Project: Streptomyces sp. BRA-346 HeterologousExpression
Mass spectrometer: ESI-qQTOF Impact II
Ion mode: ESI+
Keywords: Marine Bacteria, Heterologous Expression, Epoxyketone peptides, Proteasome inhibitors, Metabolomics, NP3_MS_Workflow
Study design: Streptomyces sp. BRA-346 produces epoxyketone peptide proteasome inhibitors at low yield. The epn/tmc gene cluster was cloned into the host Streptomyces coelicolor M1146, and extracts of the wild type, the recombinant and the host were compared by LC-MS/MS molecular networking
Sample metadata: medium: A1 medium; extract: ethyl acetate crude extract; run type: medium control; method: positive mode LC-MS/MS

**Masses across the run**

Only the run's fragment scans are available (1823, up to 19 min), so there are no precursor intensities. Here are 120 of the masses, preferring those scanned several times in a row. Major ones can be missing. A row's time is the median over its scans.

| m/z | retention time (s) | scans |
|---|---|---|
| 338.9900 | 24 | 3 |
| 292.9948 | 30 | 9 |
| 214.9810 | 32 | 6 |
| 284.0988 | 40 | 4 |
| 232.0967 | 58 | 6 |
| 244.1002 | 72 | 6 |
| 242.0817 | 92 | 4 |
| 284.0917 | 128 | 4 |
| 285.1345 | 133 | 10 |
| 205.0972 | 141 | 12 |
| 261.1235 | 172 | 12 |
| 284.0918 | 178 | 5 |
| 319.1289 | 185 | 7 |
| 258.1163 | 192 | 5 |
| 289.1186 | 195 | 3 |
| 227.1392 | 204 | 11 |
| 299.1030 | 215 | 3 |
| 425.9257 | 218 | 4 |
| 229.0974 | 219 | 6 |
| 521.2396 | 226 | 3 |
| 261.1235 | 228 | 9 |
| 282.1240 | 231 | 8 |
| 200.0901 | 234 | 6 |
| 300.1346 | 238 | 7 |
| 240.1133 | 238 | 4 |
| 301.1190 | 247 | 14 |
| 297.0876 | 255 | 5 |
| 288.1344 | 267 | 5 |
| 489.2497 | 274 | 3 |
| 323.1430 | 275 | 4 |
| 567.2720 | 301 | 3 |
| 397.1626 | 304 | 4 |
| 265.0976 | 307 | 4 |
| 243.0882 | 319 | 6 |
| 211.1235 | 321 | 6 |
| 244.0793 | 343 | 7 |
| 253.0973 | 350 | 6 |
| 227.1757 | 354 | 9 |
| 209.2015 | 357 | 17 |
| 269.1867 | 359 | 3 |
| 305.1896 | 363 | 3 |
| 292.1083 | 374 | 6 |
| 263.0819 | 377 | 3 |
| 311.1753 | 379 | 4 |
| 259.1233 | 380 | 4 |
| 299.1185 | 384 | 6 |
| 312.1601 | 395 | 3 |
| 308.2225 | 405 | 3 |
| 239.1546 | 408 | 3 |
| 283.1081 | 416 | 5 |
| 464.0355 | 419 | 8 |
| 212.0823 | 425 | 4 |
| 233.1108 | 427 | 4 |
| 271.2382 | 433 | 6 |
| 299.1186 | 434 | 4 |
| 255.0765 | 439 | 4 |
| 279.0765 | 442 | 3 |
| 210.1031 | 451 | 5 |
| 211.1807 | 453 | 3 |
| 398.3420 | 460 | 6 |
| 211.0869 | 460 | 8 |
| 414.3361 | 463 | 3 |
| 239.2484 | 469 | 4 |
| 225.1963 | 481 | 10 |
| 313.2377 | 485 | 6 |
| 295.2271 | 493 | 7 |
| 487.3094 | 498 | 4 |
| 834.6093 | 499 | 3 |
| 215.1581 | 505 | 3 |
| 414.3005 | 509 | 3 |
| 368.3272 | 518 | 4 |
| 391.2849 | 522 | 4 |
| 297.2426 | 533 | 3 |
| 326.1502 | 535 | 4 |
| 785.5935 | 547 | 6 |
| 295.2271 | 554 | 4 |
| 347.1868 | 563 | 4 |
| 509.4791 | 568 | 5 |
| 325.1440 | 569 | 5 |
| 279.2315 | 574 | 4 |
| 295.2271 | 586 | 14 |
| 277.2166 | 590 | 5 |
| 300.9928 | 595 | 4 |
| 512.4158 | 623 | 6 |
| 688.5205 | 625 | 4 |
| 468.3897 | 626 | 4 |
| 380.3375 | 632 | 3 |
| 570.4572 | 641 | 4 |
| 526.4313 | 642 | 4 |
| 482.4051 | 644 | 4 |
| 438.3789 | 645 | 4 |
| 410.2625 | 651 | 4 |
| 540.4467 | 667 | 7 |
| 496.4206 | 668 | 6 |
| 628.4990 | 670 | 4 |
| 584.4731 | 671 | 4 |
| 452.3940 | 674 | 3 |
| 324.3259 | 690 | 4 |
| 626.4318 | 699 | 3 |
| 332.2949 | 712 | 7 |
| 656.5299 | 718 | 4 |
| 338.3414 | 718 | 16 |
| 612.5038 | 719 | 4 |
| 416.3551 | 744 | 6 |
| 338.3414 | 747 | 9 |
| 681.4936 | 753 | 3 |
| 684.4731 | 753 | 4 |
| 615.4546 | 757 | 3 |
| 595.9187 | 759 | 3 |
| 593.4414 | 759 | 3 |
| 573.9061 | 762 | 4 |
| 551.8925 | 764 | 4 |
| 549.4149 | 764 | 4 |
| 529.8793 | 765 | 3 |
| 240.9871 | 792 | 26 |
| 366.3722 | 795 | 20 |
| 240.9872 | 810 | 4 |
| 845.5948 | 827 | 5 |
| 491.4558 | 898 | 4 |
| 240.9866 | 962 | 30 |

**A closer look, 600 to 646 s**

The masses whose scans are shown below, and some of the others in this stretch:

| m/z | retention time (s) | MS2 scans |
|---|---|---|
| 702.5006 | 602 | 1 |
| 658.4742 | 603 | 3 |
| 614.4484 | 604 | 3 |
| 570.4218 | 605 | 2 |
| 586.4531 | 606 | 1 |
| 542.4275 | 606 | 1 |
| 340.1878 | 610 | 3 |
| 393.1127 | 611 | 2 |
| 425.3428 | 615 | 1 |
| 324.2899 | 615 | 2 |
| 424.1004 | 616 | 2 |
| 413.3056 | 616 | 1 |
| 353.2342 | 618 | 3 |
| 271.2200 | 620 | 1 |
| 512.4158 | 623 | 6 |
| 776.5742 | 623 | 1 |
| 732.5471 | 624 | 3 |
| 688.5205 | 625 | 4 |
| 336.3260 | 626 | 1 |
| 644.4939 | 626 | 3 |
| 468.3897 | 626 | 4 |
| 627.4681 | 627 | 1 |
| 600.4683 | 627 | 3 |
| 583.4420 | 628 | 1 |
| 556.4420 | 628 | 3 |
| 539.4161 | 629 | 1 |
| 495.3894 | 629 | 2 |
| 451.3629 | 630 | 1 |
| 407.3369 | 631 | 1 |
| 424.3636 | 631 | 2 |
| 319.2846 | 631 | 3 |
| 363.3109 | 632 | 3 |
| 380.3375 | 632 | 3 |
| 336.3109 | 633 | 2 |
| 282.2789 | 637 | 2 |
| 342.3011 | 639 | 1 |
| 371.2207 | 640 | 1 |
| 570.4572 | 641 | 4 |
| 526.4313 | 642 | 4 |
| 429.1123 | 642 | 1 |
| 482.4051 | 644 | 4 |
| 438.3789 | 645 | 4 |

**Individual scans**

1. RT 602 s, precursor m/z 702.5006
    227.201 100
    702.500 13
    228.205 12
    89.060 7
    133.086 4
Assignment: Likely CCCCCCCCCCCC(=O)OCCOCCOCCOCCOCCOCCOCCOCCOCCOCCOCCO or a close isomer (C34H68O13, [M+NH4]+). Class: Fatty Acyls.
Peaks: m/z 89.060 C4H9O2+; m/z 133.086 C6H13O3+; m/z 227.201 C14H27O2+; m/z 702.500 C34H72NO13+ precursor

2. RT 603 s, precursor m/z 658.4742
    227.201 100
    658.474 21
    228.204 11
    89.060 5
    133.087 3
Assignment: Likely CCCCCCCCCCCC(=O)OCCOCCOCCOCCOCCOCCOCCOCCOCCOCCO or a close isomer (C32H64O12, [M+NH4]+). Class: Fatty Acyls.
Peaks: m/z 89.060 C4H9O2+; m/z 227.201 C14H27O2+; m/z 658.474 C32H68NO12+ precursor

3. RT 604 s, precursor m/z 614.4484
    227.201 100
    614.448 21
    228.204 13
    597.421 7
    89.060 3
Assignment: Likely CCCCCCCCCCCC(=O)OCCOCCOCCOCCOCCOCCOCCOCCOCCO or a close isomer (C30H60O11, [M+NH4]+). Class: Fatty Acyls.
Peaks: m/z 227.201 C14H27O2+; m/z 597.421 C30H61O11+ loss of NH3; m/z 614.448 C30H64NO11+ precursor

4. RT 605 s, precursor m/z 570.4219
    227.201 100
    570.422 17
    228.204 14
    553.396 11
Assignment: Likely CCCCCCCCCCCC(=O)OCCOCCOCCOCCOCCOCCOCCOCCO or a close isomer (C28H56O10, [M+NH4]+). Class: Fatty Acyls.
Peaks: m/z 227.201 C14H27O2+; m/z 553.396 C28H57O10+ loss of NH3; m/z 570.422 C28H60NO10+ precursor

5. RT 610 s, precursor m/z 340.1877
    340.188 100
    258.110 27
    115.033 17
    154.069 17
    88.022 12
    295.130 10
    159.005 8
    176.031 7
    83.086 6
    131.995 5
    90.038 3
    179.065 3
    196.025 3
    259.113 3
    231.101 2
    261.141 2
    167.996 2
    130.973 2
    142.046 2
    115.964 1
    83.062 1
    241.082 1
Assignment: Likely formula C17H29N3S2 ([M+H]+, ion C17H30N3S2+).
Peaks: m/z 83.062 C4H7N2+; m/z 83.086 C6H11+; m/z 88.022 C3H6NS+; m/z 90.038 C3H8NS+; m/z 115.033 C4H7N2S+; m/z 130.973 C3H3N2S2+; m/z 131.995 C4H6NS2+; m/z 154.069 C8H12NS+ loss of C9H18N2S; m/z 159.005 C5H7N2S2+ loss of C12H23N; m/z 176.031 C5H10N3S2+ loss of C12H20; m/z 179.065 C9H11N2S+ loss of C8H19NS; m/z 196.025 C9H10NS2+ loss of C8H20N2; m/z 258.110 C11H20N3S2+ loss of C6H10; m/z 295.130 C15H23N2S2+ loss of C2H7N; m/z 340.188 C17H30N3S2+ precursor

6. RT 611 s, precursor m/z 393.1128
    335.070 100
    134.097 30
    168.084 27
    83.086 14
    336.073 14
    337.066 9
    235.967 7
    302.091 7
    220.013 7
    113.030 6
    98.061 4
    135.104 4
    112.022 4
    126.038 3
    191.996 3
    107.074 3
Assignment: By mass alone: 134.097 C9H12N+, 83.086 C6H11+. Tentative formulas, best first: C18H21N2O6S+ 0.17. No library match.

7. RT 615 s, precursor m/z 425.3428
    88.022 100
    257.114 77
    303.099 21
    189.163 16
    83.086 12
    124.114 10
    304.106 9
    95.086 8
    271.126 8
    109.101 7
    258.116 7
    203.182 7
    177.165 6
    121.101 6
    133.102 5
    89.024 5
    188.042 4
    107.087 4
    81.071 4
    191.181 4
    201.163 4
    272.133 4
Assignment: By mass alone: 133.102 C10H13+, 121.101 C9H13+, 109.101 C8H13+, 95.086 C7H11+, 83.086 C6H11+. No formula scored well. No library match.

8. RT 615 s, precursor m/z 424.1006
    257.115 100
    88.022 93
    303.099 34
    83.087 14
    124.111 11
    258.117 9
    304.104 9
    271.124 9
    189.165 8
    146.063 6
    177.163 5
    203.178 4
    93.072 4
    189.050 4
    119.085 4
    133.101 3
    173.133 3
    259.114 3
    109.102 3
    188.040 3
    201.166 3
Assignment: Tentative formulas, best first: C18H22N3O5S2+ 0.12. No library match.

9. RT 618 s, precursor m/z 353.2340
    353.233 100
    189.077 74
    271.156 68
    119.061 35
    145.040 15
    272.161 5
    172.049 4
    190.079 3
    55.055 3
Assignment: Tentative formulas, best first: C21H29N4O+ 0.77. If right, neutral C21H28N4O, [M+H]+. If C21H29N4O+: assigned ions: 271.156 C15H19N4O+, 189.077 C9H9N4O+, 145.040 C8H5N2O+, 119.061 C7H7N2+. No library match.

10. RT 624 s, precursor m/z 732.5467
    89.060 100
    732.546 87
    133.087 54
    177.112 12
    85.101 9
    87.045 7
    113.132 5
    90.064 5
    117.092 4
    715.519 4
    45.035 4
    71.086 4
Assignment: [M+NH4]+ of C36H74O13; a weak lead is CCCCCCCCCCCCOCCOCCOCCOCCOCCOCCOCCOCCOCCOCCOCCOCCO or something close to it. Class: Organooxygen compounds.
Peaks: m/z 85.101 C6H13+; m/z 87.045 C4H7O2+; m/z 89.060 C4H9O2+; m/z 113.132 C8H17+; m/z 133.087 C6H13O3+; m/z 177.112 C8H17O4+; m/z 732.546 C36H78NO13+ precursor

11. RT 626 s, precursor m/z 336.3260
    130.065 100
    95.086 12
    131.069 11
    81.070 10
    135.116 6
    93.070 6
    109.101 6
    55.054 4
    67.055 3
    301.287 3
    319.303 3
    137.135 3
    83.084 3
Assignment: Tentative composition C22H42NO+.

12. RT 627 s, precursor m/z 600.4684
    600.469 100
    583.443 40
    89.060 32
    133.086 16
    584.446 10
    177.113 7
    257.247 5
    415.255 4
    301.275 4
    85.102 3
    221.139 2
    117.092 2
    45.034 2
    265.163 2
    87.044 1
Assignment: [M+NH4]+ of C30H62O10; a weak lead is Polidocanol, CCCCCCCCCCCCOCCOCCOCCOCCOCCOCCOCCOCCOCCO or something close to it. Class: Organooxygen compounds.
Peaks: m/z 45.034 C2H5O+; m/z 85.102 C6H13+; m/z 89.060 C4H9O2+; m/z 117.092 C6H13O2+; m/z 133.086 C6H13O3+; m/z 177.113 C8H17O4+; m/z 221.139 C10H21O5+; m/z 257.247 C16H33O2+; m/z 301.275 C18H37O3+; m/z 415.255 C18H39O10+ loss of C12H27N; m/z 583.443 C30H63O10+ loss of NH3; m/z 600.469 C30H66NO10+ precursor

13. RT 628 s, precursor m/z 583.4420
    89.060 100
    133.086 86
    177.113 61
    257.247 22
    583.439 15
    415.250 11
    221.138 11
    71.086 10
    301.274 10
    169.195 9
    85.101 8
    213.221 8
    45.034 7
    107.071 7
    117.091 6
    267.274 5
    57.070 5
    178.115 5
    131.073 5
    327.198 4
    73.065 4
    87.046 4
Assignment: Elutes with scan 12, and together they fit one molecule, C30H62O10, as [M+NH4]+ there and [M+H]+ here. [M+H]+ of C30H62O10; a weak lead is Polidocanol, CCCCCCCCCCCCOCCOCCOCCOCCOCCOCCOCCOCCOCCO or something close to it. Class: Organooxygen compounds.
Peaks: m/z 45.034 C2H5O+; m/z 57.070 C4H9+; m/z 71.086 C5H11+; m/z 73.065 C4H9O+; m/z 85.101 C6H13+; m/z 89.060 C4H9O2+; m/z 107.071 C4H11O3+; m/z 117.091 C6H13O2+; m/z 133.086 C6H13O3+; m/z 177.113 C8H17O4+; m/z 221.138 C10H21O5+; m/z 301.274 C18H37O3+; m/z 583.439 C30H63O10+ precursor

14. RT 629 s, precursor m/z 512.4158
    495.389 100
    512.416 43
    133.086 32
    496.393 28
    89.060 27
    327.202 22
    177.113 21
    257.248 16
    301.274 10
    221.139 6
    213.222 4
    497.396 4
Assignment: [M+NH4]+ of C26H54O8; a weak lead is Dodecylheptaglycol, CCCCCCCCCCCCOCCOCCOCCOCCOCCOCCOCCO or something close to it. Class: Organooxygen compounds.
Peaks: m/z 89.060 C4H9O2+; m/z 133.086 C6H13O3+; m/z 177.113 C8H17O4+; m/z 213.222 C14H29O+; m/z 221.139 C10H21O5+; m/z 257.248 C16H33O2+; m/z 327.202 C14H31O8+ loss of C12H27N; m/z 495.389 C26H55O8+ loss of NH3; m/z 512.416 C26H58NO8+ precursor

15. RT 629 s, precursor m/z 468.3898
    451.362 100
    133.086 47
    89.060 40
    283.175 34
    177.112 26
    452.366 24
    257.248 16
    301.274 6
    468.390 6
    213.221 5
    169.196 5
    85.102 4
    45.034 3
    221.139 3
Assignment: The ion is C24H54NO7+.

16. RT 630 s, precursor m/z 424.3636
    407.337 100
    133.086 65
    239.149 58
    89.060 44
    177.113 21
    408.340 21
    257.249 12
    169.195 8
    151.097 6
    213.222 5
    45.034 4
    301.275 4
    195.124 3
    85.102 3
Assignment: Likely Laureth-5, CCCCCCCCCCCCOCCOCCOCCOCCOCCO or a close isomer (C22H46O6, [M+NH4]+). Class: Organooxygen compounds.
Peaks: m/z 45.034 C2H5O+; m/z 151.097 C6H15O4+; m/z 213.222 C14H29O+; m/z 239.149 C10H23O6+ loss of C12H27N; m/z 407.337 C22H47O6+ loss of NH3

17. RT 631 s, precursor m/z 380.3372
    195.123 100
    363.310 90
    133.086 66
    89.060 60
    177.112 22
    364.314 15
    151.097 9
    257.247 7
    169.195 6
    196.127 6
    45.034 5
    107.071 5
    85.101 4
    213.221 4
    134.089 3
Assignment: Likely 3,6,9,12-Tetraoxatetracosan-1-ol, CCCCCCCCCCCCOCCOCCOCCOCCO or a close isomer (C20H42O5, [M+NH4]+). Class: Organooxygen compounds.
Peaks: m/z 45.034 C2H5O+; m/z 85.101 C6H13+; m/z 107.071 C4H11O3+; m/z 151.097 C6H15O4+; m/z 169.195 C12H25+; m/z 195.123 C8H19O5+ loss of C12H27N

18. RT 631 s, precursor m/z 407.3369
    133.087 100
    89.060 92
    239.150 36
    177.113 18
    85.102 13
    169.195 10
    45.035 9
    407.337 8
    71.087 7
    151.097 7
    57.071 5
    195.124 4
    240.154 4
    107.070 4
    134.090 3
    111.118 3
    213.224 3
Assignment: Comes out with scan 16, and the two masses fit one molecule, C22H46O6, as [M+NH4]+ there and [M+H]+ here. Laureth-5, C22H46O6, [M+H]+, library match (level 2). SMILES CCCCCCCCCCCCOCCOCCOCCOCCOCCO Chain, branch and double-bond positions are not determined.
Peaks: m/z 45.035 C2H5O+; m/z 57.071 C4H9+; m/z 71.087 C5H11+; m/z 85.102 C6H13+; m/z 111.118 C8H15+; m/z 151.097 C6H15O4+; m/z 169.195 C12H25+; m/z 195.124 C8H19O5+; m/z 239.150 C10H23O6+ loss of C12H24; m/z 407.337 C22H47O6+ precursor

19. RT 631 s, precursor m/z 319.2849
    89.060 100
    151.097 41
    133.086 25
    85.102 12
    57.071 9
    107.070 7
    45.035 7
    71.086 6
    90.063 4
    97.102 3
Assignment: Neutral formula C18H38O4 ([M+H]+); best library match Triethylene Glycol Monododecyl Ether, SMILES C(COCCOCCO)OCCCCCCCCCCCC. The spectrum does not place double bonds or branches.
Peaks: m/z 57.071 C4H9+; m/z 71.086 C5H11+; m/z 85.102 C6H13+; m/z 97.102 C7H13+; m/z 107.070 C4H11O3+; m/z 151.097 C6H15O4+ loss of C12H24

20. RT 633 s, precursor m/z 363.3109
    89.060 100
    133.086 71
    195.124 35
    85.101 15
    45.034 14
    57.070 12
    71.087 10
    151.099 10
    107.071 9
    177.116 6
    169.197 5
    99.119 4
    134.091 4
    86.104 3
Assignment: Comes out with scan 17, and together they fit one molecule, C20H42O5, as [M+NH4]+ there and [M+H]+ here. [M+H]+, C20H42O5, CCCCCCCCCCCCOCCOCCOCCOCCO, 3,6,9,12-Tetraoxatetracosan-1-ol [level 2] Chain, branch and double-bond positions are not determined.
Peaks: m/z 45.034 C2H5O+; m/z 57.070 C4H9+; m/z 85.101 C6H13+; m/z 107.071 C4H11O3+; m/z 195.124 C8H19O5+ loss of C12H24

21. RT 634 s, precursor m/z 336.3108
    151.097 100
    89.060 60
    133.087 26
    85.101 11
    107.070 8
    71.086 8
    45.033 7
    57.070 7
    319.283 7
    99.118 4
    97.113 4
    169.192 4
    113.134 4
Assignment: Appears at about the same time as scan 19, and together they fit one molecule, C18H38O4, as [M+H]+ there and [M+NH4]+ here. Likely Triethylene Glycol Monododecyl Ether, CCCCCCCCCCCCOCCOCCOCCO or a close isomer (C18H38O4, [M+NH4]+).
Peaks: m/z 45.033 C2H5O+; m/z 57.070 C4H9+; m/z 71.086 C5H11+; m/z 85.101 C6H13+; m/z 99.118 C7H15+; m/z 151.097 C6H15O4+ loss of C12H27N

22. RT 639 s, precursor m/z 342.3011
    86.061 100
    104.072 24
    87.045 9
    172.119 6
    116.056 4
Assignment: [M+H]+ of C20H39NO3; a weak lead is GABA-C16:0, CCCCCCCCCCCCCCCC(=O)NCCCC(=O)O or something close to it. Class: Fatty Acyls.
Peaks: m/z 86.061 C4H8NO+; m/z 87.045 C4H7O2+; m/z 104.072 C4H10NO2+

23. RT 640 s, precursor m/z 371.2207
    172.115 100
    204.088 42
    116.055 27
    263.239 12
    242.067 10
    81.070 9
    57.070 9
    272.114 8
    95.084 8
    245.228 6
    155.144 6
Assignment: By mass alone: 155.144 C10H19O+, 81.070 C6H9+, 57.070 C4H9+. No formula scored well. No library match.

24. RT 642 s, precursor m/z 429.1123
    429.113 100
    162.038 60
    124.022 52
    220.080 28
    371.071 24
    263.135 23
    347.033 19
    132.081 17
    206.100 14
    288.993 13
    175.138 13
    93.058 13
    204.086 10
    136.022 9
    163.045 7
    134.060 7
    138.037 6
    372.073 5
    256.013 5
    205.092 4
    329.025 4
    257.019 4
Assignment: By mass alone: 132.081 C9H10N+. Tentative formulas, best first: C21H21N2O6S+ 0.26. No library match.

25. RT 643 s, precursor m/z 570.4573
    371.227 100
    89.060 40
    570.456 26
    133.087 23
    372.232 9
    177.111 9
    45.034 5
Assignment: The ion is C29H64NO9+. A better scan would help confirm this.

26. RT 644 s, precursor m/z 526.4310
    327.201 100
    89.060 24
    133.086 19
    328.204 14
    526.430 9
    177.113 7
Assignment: Likely formula C27H56O8 ([M+NH4]+, ion C27H60NO8+).

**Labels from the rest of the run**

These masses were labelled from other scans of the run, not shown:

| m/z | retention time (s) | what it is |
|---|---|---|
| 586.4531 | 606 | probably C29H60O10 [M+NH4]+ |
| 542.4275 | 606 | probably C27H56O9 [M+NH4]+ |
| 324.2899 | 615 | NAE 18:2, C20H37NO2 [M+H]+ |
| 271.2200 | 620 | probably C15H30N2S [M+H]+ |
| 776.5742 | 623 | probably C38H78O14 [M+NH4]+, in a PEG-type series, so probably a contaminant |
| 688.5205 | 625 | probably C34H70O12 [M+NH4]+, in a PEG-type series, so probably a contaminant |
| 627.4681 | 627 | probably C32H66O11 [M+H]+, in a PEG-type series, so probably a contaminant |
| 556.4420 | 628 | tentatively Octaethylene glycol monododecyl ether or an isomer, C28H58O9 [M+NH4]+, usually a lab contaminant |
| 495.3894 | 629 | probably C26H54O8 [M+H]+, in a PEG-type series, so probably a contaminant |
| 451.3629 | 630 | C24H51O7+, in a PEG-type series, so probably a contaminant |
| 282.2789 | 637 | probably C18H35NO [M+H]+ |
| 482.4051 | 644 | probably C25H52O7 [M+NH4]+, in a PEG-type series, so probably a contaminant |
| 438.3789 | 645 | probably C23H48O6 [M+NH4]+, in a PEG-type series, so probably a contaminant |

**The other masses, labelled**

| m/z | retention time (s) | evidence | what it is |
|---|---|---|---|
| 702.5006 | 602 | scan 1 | likely CCCCCCCCCCCC(=O)OCCOCCOCCOCCOCCOCCOCCOCCOCCOCCOCCO or an isomer, C34H68O13 [M+NH4]+, usually a lab contaminant |
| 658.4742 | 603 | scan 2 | likely CCCCCCCCCCCC(=O)OCCOCCOCCOCCOCCOCCOCCOCCOCCOCCO or an isomer, C32H64O12 [M+NH4]+, usually a lab contaminant |
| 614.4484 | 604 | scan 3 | likely CCCCCCCCCCCC(=O)OCCOCCOCCOCCOCCOCCOCCOCCOCCO or an isomer, C30H60O11 [M+NH4]+, usually a lab contaminant |
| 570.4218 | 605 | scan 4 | likely CCCCCCCCCCCC(=O)OCCOCCOCCOCCOCCOCCOCCOCCO or an isomer, C28H56O10 [M+NH4]+, usually a lab contaminant |
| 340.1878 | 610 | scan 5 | probably C17H29N3S2 [M+H]+ |
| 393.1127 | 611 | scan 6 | unknown |
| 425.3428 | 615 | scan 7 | unknown |
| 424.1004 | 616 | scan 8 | unknown |
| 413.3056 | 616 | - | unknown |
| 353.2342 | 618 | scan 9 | unknown |
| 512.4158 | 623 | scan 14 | tentatively Dodecylheptaglycol or an isomer, C26H54O8 [M+NH4]+, usually a lab contaminant |
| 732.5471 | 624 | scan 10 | tentatively CCCCCCCCCCCCOCCOCCOCCOCCOCCOCCOCCOCCOCCOCCOCCOCCO or an isomer, C36H74O13 [M+NH4]+, usually a lab contaminant |
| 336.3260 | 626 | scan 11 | tentatively C22H42NO+ |
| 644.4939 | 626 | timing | probably [M+NH4]+ of the molecule that gives 627.4681 (C32H66O11), in a PEG-type series, so probably a contaminant |
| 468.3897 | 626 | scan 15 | probably C24H54NO7+, in a PEG-type series, so probably a contaminant |
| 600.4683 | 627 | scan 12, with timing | probably [M+NH4]+ of the molecule that gives 583.4420 (tentatively Polidocanol or an isomer), usually a lab contaminant |
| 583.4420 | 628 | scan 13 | tentatively Polidocanol or an isomer, C30H62O10 [M+H]+, usually a lab contaminant |
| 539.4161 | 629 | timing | probably [M+H]+ of the molecule that gives 556.4420 (tentatively Octaethylene glycol monododecyl ether or an isomer), usually a lab contaminant |
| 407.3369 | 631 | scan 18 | putatively Laureth-5 or an isomer, C22H46O6 [M+H]+, usually a lab contaminant |
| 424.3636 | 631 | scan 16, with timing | probably [M+NH4]+ of the molecule that gives 407.3369 (putatively Laureth-5 or an isomer), usually a lab contaminant |
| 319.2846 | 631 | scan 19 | putatively Triethylene Glycol Monododecyl Ether or an isomer, C18H38O4 [M+H]+, usually a lab contaminant |
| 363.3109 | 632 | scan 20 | putatively 3,6,9,12-Tetraoxatetracosan-1-ol or an isomer, C20H42O5 [M+H]+, usually a lab contaminant |
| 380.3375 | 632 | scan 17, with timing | probably [M+NH4]+ of the molecule that gives 363.3109 (putatively 3,6,9,12-Tetraoxatetracosan-1-ol or an isomer), usually a lab contaminant |
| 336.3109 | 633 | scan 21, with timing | probably [M+NH4]+ of the molecule that gives 319.2846 (putatively Triethylene Glycol Monododecyl Ether or an isomer), usually a lab contaminant |
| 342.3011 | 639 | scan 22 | tentatively GABA-C16:0 or an isomer, C20H39NO3 [M+H]+ |
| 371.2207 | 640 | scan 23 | unknown |
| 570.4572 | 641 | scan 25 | probably C29H64NO9+, in a PEG-type series, so probably a contaminant |
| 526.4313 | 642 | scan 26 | probably C27H56O8 [M+NH4]+, in a PEG-type series, so probably a contaminant |
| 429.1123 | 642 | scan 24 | unknown |

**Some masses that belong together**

- At 627 s, 2 masses probably come from one molecule, C32H66O11, in a PEG-type series, so probably a contaminant: 627.4681 [M+H]+ and 644.4939 [M+NH4]+.
- At 628 s, 2 masses probably come from one molecule, tentatively Polidocanol or an isomer (C30H62O10), usually a lab contaminant: 583.4420 [M+H]+ and 600.4683 [M+NH4]+.
- At 628 s, 2 masses probably come from one molecule, tentatively Octaethylene glycol monododecyl ether or an isomer (C28H58O9), usually a lab contaminant: 556.4420 [M+NH4]+ and 539.4161 [M+H]+.
- At 631 s, 2 masses probably come from one molecule, putatively Laureth-5 or an isomer (C22H46O6), usually a lab contaminant: 407.3369 [M+H]+ and 424.3636 [M+NH4]+.
- At 631 s, 2 masses probably come from one molecule, putatively Triethylene Glycol Monododecyl Ether or an isomer (C18H38O4), usually a lab contaminant: 319.2846 [M+H]+ and 336.3109 [M+NH4]+.
- At 632 s, 2 masses probably come from one molecule, putatively 3,6,9,12-Tetraoxatetracosan-1-ol or an isomer (C20H42O5), usually a lab contaminant: 363.3109 [M+H]+ and 380.3375 [M+NH4]+.